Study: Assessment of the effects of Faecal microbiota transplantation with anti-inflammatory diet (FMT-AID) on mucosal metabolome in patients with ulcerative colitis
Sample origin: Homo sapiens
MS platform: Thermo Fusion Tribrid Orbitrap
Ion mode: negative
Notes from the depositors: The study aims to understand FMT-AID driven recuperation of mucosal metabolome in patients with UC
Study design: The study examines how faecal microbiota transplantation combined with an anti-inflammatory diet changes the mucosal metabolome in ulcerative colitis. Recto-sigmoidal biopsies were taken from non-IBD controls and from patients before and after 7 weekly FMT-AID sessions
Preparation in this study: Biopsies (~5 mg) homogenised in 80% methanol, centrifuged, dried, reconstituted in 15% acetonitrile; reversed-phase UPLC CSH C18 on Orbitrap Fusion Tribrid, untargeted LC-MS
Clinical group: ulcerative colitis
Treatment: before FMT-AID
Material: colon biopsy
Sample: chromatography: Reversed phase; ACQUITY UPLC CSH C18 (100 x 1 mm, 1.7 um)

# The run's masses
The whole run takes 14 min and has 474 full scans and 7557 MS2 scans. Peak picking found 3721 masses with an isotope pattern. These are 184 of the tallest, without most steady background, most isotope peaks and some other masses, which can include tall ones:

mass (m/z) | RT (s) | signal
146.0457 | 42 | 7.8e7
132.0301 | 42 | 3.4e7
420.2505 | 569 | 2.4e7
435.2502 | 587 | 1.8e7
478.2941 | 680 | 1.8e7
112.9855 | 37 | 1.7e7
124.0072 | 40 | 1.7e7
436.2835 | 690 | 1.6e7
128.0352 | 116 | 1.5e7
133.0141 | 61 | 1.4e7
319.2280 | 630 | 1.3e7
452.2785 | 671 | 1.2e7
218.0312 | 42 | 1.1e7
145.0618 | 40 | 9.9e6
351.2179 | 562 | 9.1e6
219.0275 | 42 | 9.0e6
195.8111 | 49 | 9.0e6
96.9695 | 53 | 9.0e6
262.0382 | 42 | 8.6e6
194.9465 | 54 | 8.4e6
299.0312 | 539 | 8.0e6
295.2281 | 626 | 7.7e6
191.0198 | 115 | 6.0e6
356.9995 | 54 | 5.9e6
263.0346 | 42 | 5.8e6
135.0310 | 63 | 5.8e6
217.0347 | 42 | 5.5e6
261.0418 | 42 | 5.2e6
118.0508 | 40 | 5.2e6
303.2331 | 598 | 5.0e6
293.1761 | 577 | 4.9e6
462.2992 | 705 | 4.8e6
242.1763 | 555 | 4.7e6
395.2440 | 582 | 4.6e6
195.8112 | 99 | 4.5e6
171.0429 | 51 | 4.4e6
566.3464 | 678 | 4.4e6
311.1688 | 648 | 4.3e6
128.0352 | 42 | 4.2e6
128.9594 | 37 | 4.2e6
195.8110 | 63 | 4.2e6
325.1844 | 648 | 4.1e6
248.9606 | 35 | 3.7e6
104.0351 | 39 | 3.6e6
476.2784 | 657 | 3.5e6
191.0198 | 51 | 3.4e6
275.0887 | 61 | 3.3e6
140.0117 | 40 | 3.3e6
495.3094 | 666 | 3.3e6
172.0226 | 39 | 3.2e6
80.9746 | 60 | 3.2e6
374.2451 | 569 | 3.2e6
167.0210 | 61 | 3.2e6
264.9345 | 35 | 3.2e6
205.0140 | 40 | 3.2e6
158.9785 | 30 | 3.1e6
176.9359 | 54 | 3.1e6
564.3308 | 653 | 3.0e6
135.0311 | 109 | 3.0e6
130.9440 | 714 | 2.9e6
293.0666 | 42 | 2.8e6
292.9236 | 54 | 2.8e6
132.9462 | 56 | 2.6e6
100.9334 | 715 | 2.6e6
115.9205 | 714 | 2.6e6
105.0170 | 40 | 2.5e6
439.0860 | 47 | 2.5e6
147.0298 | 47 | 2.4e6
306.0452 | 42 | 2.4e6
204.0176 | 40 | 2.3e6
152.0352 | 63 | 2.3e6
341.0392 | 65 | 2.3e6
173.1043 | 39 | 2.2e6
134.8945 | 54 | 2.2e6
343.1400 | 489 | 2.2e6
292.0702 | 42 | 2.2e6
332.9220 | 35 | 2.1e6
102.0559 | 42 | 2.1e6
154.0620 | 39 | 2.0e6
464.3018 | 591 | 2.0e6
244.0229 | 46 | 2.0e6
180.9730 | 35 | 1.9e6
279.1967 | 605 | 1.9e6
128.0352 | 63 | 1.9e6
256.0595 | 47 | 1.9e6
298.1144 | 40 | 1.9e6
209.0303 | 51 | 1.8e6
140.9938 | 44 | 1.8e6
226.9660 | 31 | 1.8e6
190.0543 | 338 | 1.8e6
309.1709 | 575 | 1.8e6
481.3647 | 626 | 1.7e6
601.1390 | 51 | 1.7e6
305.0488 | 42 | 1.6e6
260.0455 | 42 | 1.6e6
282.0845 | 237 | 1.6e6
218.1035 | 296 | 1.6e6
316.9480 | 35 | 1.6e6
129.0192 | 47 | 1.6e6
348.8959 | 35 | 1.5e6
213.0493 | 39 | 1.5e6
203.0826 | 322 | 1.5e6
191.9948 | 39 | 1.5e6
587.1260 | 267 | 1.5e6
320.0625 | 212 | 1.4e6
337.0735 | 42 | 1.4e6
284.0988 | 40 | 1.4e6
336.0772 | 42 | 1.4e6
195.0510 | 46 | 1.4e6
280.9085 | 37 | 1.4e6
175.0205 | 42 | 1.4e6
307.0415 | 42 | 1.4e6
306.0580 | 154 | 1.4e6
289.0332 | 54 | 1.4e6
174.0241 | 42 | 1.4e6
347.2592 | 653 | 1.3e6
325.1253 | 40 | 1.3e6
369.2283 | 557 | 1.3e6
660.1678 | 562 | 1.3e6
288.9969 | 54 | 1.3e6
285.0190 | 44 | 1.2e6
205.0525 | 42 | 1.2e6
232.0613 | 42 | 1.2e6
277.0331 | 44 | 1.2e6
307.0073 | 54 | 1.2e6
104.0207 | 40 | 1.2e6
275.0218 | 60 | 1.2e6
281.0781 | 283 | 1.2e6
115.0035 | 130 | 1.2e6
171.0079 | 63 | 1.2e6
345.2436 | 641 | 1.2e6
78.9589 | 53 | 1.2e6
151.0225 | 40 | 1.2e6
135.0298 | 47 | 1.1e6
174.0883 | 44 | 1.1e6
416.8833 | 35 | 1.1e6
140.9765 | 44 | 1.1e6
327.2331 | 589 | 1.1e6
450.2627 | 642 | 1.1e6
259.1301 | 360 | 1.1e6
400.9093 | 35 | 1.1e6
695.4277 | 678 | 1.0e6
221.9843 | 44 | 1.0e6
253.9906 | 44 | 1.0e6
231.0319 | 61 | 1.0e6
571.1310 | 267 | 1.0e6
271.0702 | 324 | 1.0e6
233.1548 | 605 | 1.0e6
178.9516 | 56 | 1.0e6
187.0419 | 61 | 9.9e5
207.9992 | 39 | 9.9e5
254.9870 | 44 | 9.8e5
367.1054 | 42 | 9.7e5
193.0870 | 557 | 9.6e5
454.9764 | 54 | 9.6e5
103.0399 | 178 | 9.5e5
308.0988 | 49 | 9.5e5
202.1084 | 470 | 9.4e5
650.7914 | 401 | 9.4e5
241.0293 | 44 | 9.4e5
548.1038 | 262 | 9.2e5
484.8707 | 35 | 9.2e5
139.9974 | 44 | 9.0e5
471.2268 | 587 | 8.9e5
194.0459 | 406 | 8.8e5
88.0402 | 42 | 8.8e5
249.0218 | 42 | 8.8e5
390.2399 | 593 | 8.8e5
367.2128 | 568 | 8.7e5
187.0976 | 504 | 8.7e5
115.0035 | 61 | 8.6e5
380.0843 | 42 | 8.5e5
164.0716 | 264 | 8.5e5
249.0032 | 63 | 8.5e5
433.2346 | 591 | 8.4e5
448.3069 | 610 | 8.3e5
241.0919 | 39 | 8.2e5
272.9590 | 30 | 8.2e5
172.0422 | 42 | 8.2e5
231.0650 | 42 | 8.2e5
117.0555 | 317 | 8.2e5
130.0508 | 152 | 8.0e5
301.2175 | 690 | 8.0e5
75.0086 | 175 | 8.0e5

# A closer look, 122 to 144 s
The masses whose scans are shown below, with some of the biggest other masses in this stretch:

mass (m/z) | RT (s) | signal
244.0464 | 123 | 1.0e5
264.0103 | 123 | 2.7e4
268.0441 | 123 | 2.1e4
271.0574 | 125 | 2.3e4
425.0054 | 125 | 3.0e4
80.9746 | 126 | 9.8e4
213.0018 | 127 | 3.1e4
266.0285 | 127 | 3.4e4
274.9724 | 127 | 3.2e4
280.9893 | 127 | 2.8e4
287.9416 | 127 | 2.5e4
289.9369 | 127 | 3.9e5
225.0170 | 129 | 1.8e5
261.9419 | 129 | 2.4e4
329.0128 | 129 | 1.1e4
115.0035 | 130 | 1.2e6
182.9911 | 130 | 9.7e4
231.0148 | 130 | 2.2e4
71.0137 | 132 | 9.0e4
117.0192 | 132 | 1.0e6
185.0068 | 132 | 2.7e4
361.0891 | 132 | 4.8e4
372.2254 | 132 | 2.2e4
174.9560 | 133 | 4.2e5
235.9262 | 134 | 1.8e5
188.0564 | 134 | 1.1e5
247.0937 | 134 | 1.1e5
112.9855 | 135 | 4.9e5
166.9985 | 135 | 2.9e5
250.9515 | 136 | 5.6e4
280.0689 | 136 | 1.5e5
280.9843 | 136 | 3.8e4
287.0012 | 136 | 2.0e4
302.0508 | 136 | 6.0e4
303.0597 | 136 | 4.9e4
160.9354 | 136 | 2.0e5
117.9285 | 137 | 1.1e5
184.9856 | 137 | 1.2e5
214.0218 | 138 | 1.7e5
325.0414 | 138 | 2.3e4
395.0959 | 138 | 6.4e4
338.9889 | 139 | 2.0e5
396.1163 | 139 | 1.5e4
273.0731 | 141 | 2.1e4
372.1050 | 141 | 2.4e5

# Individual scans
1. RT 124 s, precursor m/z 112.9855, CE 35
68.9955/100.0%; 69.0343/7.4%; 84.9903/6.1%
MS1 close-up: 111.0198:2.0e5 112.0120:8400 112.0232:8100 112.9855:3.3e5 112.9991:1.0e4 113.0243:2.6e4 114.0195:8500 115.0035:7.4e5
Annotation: [M-H]- of C2HF3O2, probably Trifluoroacetic acid, O=C(O)C(F)(F)F. (p = 0.81). Class: Carboxylic acids and derivatives.
Possible structures for C2HF3O2 [M-H]- (probability):
  Trifluoroacetic acid, O=C(O)C(F)(F)F 81%
  none of these 19%
Peaks:
  68.9955 CF3- (CO2 lost)
  84.9903 CF3O- (CO lost)

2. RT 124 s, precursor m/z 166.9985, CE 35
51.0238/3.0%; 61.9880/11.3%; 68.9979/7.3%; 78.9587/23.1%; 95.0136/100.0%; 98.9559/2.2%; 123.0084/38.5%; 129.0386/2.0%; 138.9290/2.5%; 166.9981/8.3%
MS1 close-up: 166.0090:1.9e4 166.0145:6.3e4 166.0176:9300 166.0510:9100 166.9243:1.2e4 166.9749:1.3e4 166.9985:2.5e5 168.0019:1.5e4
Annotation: Composition C7H3O5-; not identified further. (p = 1.00).
Peaks:
  68.9979 C3HO2- (C4H2O3 lost)
  95.0136 C5H3O2- (C2O3 lost)
  166.9981 precursor

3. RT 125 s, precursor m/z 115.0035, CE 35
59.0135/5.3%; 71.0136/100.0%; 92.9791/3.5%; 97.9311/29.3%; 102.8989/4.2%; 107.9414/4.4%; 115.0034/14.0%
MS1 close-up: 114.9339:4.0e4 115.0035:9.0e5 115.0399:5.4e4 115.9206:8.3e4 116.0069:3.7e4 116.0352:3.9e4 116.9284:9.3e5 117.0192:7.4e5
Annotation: Tentatively Fumaric acid, O=C(O)C=CC(=O)O (C4H4O4, [M-H]-). (p = 0.67).
Possible structures for C4H4O4 [M-H]- (probability):
  Fumaric acid, O=C(O)C=CC(=O)O 67%
  none of these 33%
Peaks:
  59.0135 C2H3O2- (C2O2 lost)
  71.0136 C3H3O2- (CO2 lost)
  115.0034 precursor

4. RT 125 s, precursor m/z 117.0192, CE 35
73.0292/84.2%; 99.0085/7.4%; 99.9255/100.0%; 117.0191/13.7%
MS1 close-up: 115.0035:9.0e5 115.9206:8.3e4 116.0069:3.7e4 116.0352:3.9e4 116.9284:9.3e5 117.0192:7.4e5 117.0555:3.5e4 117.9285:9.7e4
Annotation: [M-H]- of C4H6O4, probably Succinic acid, O=C(O)CCC(=O)O. The spectrum may be mixed.

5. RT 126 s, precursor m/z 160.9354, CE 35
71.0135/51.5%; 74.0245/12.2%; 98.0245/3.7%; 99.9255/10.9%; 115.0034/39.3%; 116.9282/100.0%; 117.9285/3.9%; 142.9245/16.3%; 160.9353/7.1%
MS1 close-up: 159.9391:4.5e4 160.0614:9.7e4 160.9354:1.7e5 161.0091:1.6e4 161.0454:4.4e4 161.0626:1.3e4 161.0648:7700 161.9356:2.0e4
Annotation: Likely iron adduct ion: FeCH3N3OS-. (p = 0.95)

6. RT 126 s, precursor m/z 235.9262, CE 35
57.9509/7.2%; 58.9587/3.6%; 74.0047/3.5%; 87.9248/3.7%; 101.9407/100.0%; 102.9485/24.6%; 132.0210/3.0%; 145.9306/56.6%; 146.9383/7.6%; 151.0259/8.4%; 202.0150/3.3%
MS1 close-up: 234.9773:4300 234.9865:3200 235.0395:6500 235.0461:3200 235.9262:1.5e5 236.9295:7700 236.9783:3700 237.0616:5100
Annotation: Reads as inorganic or metal-containing ion. (p = 0.80)

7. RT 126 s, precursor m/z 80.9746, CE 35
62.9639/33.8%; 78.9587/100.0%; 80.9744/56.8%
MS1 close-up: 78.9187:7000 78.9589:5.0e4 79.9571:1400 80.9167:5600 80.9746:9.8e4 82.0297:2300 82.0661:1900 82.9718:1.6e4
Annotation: Composition H2O3P-; not identified further. Possibly formed in the source.

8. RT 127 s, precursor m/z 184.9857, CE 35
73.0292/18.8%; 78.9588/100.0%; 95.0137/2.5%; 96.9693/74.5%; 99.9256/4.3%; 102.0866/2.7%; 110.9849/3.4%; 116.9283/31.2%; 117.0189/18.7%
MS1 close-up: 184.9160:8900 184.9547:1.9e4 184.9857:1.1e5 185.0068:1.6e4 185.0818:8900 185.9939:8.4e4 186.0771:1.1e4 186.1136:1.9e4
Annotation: C3H6O7P-; most likely C3H7O7P as [M-H]-. No structure assigned. (p = 0.98).
Possible structures for C3H7O7P [M-H]- (probability):
  2-phosphoglyceric acid, O=C(O)C(CO)OP(=O)(O)O 34%
  3-phosphoglyceric acid, O=C(O)C(O)COP(=O)(O)O 30%
  phosphono 2,3-dihydroxypropanoate, O=C(OP(=O)(O)O)C(O)CO 4%
  none of these 32%
Peaks:
  73.0292 C3H5O2- (HO5P lost)
  78.9588 O3P- (C3H6O4 lost)
  96.9693 H2O4P- (C3H4O3 lost)

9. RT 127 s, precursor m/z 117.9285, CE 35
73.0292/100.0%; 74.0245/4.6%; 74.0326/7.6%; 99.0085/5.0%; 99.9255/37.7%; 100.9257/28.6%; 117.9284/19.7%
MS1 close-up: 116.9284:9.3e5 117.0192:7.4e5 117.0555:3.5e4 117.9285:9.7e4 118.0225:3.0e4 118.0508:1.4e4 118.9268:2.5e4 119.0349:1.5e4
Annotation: Reads as inorganic or metal-containing ion. A better scan would help confirm this. (p = 0.78)

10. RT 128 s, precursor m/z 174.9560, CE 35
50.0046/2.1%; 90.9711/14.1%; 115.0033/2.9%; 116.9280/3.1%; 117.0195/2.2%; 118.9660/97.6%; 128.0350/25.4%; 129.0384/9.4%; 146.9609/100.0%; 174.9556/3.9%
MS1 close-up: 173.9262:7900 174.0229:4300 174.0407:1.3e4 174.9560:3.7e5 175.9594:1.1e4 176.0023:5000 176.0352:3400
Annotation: Likely calcium adduct ion: CaC3H3O6-. (p = 0.89)

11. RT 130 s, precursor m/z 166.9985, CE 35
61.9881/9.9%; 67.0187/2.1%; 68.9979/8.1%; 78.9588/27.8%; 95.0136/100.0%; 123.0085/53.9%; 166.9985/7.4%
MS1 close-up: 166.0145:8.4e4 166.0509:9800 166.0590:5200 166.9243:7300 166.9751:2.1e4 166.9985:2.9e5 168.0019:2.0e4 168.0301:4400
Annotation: C7H3O5-; most likely C7H4O5 as [M-H]-. No structure assigned. (p = 0.98).
Possible structures for C7H4O5 [M-H]- (probability):
  6-hydroxy-3,4-dioxocyclohexa-1,5-diene-1-carboxylic acid, O=C(O)C1=CC(=O)C(=O)C=C1O 37%
  6-formyl-4-oxopyran-2-carboxylic acid, O=Cc1cc(=O)cc(C(=O)O)o1 10%
  2-oxo-3-(5-oxofuran-2-ylidene)propanoic acid, O=C1C=CC(=CC(=O)C(=O)O)O1 7%
  3-(2,5-dioxofuran-3-yl)prop-2-enoic acid, O=C(O)C=CC1=CC(=O)OC1=O 4%
  none of these 42%
Peaks:
  68.9979 C3HO2- (C4H2O3 lost)
  95.0136 C5H3O2- (C2O3 lost)
  166.9985 precursor

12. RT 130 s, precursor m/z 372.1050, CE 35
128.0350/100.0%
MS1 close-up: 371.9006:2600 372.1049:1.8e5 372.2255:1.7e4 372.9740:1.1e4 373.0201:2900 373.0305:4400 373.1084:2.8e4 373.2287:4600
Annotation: C14H18N3O9- fits the precursor's mass; [M-H]- of C14H19N3O9. Structure not assigned.
Peaks:
  128.0350 C5H6NO3-

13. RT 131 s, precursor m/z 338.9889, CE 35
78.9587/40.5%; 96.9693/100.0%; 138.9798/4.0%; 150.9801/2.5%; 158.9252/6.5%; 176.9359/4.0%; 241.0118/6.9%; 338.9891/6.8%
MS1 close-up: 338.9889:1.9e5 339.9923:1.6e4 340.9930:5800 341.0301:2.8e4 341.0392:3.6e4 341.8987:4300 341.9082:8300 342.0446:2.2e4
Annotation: C6H13O12P2-; most likely C6H14O12P2 as [M-H]-. No structure assigned. (p = 0.99). Class: Organooxygen compounds.
Peaks:
  78.9587 O3P-
  96.9693 H2O4P-
  241.0118 C6H10O8P- (H3PO4 lost)
  338.9891 precursor

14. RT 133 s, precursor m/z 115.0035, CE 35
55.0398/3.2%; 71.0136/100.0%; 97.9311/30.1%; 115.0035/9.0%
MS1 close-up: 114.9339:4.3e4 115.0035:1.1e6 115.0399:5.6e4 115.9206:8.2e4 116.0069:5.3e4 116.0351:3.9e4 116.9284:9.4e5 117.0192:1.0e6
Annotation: C4H3O4-; most likely C4H4O4 as [M-H]-. No structure assigned. (p = 0.90).
Possible structures for C4H4O4 [M-H]- (probability):
  Fumaric acid, O=C(O)C=CC(=O)O 36%
  2-oxooxetane-3-carboxylic acid, O=C(O)C1COC1=O 4%
  none of these 60%
Peaks:
  71.0136 C3H3O2- (CO2 lost)
  115.0035 precursor

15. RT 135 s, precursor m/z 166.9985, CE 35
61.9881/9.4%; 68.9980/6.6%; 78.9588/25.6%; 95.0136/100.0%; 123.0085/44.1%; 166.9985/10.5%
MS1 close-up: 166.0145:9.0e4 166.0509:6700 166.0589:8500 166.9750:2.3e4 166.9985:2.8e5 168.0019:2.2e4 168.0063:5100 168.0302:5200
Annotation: C7H3O5-; most likely C7H4O5 as [M-H]-. No structure assigned. (p = 0.98).
Possible structures for C7H4O5 [M-H]- (probability):
  6-hydroxy-3,4-dioxocyclohexa-1,5-diene-1-carboxylic acid, O=C(O)C1=CC(=O)C(=O)C=C1O 37%
  6-formyl-4-oxopyran-2-carboxylic acid, O=Cc1cc(=O)cc(C(=O)O)o1 10%
  2-oxo-3-(5-oxofuran-2-ylidene)propanoic acid, O=C1C=CC(=CC(=O)C(=O)O)O1 7%
  3-(2,5-dioxofuran-3-yl)prop-2-enoic acid, O=C(O)C=CC1=CC(=O)OC1=O 4%
  none of these 42%
Peaks:
  68.9980 C3HO2- (C4H2O3 lost)
  95.0136 C5H3O2- (C2O3 lost)
  166.9985 precursor

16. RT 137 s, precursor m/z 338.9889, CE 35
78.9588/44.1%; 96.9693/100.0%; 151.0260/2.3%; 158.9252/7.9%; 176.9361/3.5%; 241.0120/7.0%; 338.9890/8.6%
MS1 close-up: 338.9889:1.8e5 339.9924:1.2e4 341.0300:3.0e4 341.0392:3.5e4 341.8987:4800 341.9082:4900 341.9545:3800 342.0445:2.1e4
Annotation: C6H13O12P2-; most likely C6H14O12P2 as [M-H]-. No structure assigned. (p = 0.99). Class: Organooxygen compounds.
Peaks:
  78.9588 O3P-
  96.9693 H2O4P-
  241.0120 C6H10O8P- (H3PO4 lost)
  338.9890 precursor

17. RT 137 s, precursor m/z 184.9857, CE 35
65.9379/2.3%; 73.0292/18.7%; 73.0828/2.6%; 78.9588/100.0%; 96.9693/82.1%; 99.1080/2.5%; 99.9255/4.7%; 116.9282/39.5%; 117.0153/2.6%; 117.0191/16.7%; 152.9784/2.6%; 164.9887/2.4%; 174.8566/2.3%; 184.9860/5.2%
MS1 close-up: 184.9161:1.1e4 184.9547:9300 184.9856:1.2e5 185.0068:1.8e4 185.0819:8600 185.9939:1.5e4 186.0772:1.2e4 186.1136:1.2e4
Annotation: C3H6O7P-; most likely C3H7O7P as [M-H]-. No structure assigned. (p = 0.98).
Possible structures for C3H7O7P [M-H]- (probability):
  2-phosphoglyceric acid, O=C(O)C(CO)OP(=O)(O)O 34%
  3-phosphoglyceric acid, O=C(O)C(O)COP(=O)(O)O 30%
  phosphono 2,3-dihydroxypropanoate, O=C(OP(=O)(O)O)C(O)CO 4%
  none of these 32%
Peaks:
  73.0292 C3H5O2- (HO5P lost)
  78.9588 O3P- (C3H6O4 lost)
  96.9693 H2O4P- (C3H4O3 lost)
  184.9860 precursor

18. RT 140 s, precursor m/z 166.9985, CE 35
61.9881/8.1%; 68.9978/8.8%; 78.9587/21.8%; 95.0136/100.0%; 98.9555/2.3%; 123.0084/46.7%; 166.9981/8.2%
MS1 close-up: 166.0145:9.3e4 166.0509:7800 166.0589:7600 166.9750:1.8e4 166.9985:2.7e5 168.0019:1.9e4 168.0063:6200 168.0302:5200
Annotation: C7H3O5-; most likely C7H4O5 as [M-H]-. No structure assigned. (p = 0.98).
Possible structures for C7H4O5 [M-H]- (probability):
  6-hydroxy-3,4-dioxocyclohexa-1,5-diene-1-carboxylic acid, O=C(O)C1=CC(=O)C(=O)C=C1O 37%
  6-formyl-4-oxopyran-2-carboxylic acid, O=Cc1cc(=O)cc(C(=O)O)o1 10%
  2-oxo-3-(5-oxofuran-2-ylidene)propanoic acid, O=C1C=CC(=CC(=O)C(=O)O)O1 7%
  3-(2,5-dioxofuran-3-yl)prop-2-enoic acid, O=C(O)C=CC1=CC(=O)OC1=O 4%
  none of these 42%
Peaks:
  68.9978 C3HO2- (C4H2O3 lost)
  95.0136 C5H3O2- (C2O3 lost)
  166.9981 precursor

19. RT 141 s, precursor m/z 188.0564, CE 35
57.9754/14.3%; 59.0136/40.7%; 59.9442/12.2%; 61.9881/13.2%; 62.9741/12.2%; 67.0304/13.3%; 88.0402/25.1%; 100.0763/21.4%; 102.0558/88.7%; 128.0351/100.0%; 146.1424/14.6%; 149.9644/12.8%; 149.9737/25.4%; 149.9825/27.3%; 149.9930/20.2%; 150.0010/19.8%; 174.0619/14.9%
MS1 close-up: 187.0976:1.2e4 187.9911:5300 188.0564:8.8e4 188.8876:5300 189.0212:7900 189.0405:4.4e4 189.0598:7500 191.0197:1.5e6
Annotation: Composition C7H10NO5-; not identified further. (p = 1.00). Class: Carboxylic acids and derivatives.
Peaks:
  59.0136 C2H3O2- (C5H7NO3 lost)
  88.0402 C3H6NO2- (C4H4O3 lost)
  100.0763 C5H10NO- (C2O4 lost)
  102.0558 C4H8NO2- (C3H2O3 lost)
  128.0351 C5H6NO3- (C2H4O2 lost)

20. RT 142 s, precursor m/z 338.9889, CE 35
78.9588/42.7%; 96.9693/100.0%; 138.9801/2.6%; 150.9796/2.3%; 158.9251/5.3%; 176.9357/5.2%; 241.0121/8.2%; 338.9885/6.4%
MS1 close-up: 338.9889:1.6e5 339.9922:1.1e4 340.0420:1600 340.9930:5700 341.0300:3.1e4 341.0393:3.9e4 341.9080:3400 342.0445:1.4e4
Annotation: C6H13O12P2-; most likely C6H14O12P2 as [M-H]-. No structure assigned. (p = 0.99). Class: Organooxygen compounds.
Peaks:
  78.9588 O3P-
  96.9693 H2O4P-
  241.0121 C6H10O8P- (H3PO4 lost)
  338.9885 precursor

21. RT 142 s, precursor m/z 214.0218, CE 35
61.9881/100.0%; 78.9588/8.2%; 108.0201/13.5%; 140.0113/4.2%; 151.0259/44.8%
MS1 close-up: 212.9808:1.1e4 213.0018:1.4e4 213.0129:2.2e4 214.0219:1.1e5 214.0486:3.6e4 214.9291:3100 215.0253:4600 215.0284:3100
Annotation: Best ion formula, uncertain: C5H4N5O5-. (p = 0.78).
Peaks:
  108.0201 C4H2N3O- (CH2N2O4 lost)

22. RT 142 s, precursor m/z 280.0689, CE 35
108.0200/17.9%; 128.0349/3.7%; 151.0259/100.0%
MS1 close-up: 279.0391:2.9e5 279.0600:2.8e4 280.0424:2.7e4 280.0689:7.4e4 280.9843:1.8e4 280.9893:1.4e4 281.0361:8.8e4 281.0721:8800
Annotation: C10H10N5O5-; most likely C10H11N5O5 as [M-H]-. No structure assigned. (p = 0.99). Class: Carboxylic acids and derivatives.
Peaks:
  108.0200 C4H2N3O- (C6H8N2O4 lost)
  151.0259 C5H3N4O2- (C5H7NO3 lost)

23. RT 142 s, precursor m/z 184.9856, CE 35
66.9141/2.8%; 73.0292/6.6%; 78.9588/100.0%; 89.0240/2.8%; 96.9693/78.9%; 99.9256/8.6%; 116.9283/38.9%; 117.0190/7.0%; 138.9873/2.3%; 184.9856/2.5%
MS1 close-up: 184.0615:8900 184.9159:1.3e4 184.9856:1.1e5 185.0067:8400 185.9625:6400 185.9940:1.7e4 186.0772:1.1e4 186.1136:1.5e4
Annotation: C3H6O7P-; most likely C3H7O7P as [M-H]-. No structure assigned. (p = 0.99).
Possible structures for C3H7O7P [M-H]- (probability):
  2-phosphoglyceric acid, O=C(O)C(CO)OP(=O)(O)O 34%
  3-phosphoglyceric acid, O=C(O)C(O)COP(=O)(O)O 30%
  phosphono 2,3-dihydroxypropanoate, O=C(OP(=O)(O)O)C(O)CO 4%
  none of these 32%
Peaks:
  73.0292 C3H5O2- (HO5P lost)
  78.9588 O3P- (C3H6O4 lost)
  96.9693 H2O4P- (C3H4O3 lost)
  184.9856 precursor

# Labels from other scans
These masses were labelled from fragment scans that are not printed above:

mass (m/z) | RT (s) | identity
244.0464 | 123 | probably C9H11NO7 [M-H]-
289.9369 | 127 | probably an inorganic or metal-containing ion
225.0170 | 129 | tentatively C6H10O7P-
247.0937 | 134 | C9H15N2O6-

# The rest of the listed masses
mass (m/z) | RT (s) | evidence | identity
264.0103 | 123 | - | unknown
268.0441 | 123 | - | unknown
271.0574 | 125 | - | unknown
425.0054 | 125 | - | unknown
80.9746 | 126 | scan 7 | probably H2O3P-
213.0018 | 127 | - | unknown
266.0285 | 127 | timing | probably [M+Na-2H]- of the molecule that gives 244.0464 (C9H11NO7)
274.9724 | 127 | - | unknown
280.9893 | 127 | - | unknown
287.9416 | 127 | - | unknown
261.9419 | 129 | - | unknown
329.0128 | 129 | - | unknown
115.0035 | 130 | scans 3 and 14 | tentatively Fumaric acid, C4H4O4 [M-H]-
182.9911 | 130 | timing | probably [M-H+HCOONa]- of the molecule that gives 115.0035 (tentatively Fumaric acid)
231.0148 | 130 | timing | probably [2M-H]- of the molecule that gives 115.0035 (tentatively Fumaric acid)
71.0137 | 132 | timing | probably an in-source fragment of the molecule that gives 115.0035 (tentatively Fumaric acid)
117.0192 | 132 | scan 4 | likely Succinic acid, C4H6O4 [M-H]- (the spectrum may be mixed)
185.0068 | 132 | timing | probably [M-H+HCOONa]- of the molecule that gives 117.0192 (likely Succinic acid)
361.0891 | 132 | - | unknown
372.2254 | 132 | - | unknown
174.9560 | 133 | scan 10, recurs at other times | probably a calcium adduct ion (perhaps background, or a peak's tail)
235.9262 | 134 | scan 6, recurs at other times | probably an inorganic or metal-containing ion (perhaps background, or a peak's tail)
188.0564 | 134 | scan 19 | C7H10NO5-
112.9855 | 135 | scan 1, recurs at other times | likely Trifluoroacetic acid, C2HF3O2 [M-H]-, usually a lab contaminant (perhaps background, or a peak's tail)
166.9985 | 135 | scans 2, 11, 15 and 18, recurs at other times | probably C7H4O5 [M-H]- (perhaps background, or a peak's tail)
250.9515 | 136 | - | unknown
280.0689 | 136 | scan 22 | probably C10H11N5O5 [M-H]-
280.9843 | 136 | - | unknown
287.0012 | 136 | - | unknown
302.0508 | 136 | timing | probably [M+Na-2H]- of the molecule that gives 280.0689 (C10H11N5O5)
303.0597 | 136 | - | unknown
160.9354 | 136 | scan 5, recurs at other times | probably an iron adduct ion (perhaps background, or a peak's tail)
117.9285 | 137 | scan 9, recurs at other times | probably an inorganic or metal-containing ion (perhaps background, or a peak's tail)
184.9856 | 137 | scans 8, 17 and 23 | probably C3H7O7P [M-H]-
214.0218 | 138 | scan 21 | tentatively C5H4N5O5-
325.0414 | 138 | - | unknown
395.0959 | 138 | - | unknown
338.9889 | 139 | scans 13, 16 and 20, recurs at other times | probably C6H14O12P2 [M-H]- (perhaps background, or a peak's tail)
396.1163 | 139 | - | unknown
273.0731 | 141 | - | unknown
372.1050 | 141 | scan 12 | probably C14H19N3O9 [M-H]-

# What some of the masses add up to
- At 123 s, 2 masses probably come from one molecule, C9H11NO7: 244.0464 [M-H]- and 266.0285 [M+Na-2H]-.
- At 130 s, 4 masses probably come from one molecule, tentatively Fumaric acid (C4H4O4): 115.0035 [M-H]-, 182.9911 [M-H+HCOONa]-, 231.0148 [2M-H]- and 71.0137 fragment.
- At 132 s, 2 masses probably come from one molecule, likely Succinic acid (C4H6O4): 117.0192 [M-H]- and 185.0068 [M-H+HCOONa]-.
- At 136 s, 2 masses probably come from one molecule, C10H11N5O5: 280.0689 [M-H]- and 302.0508 [M+Na-2H]-.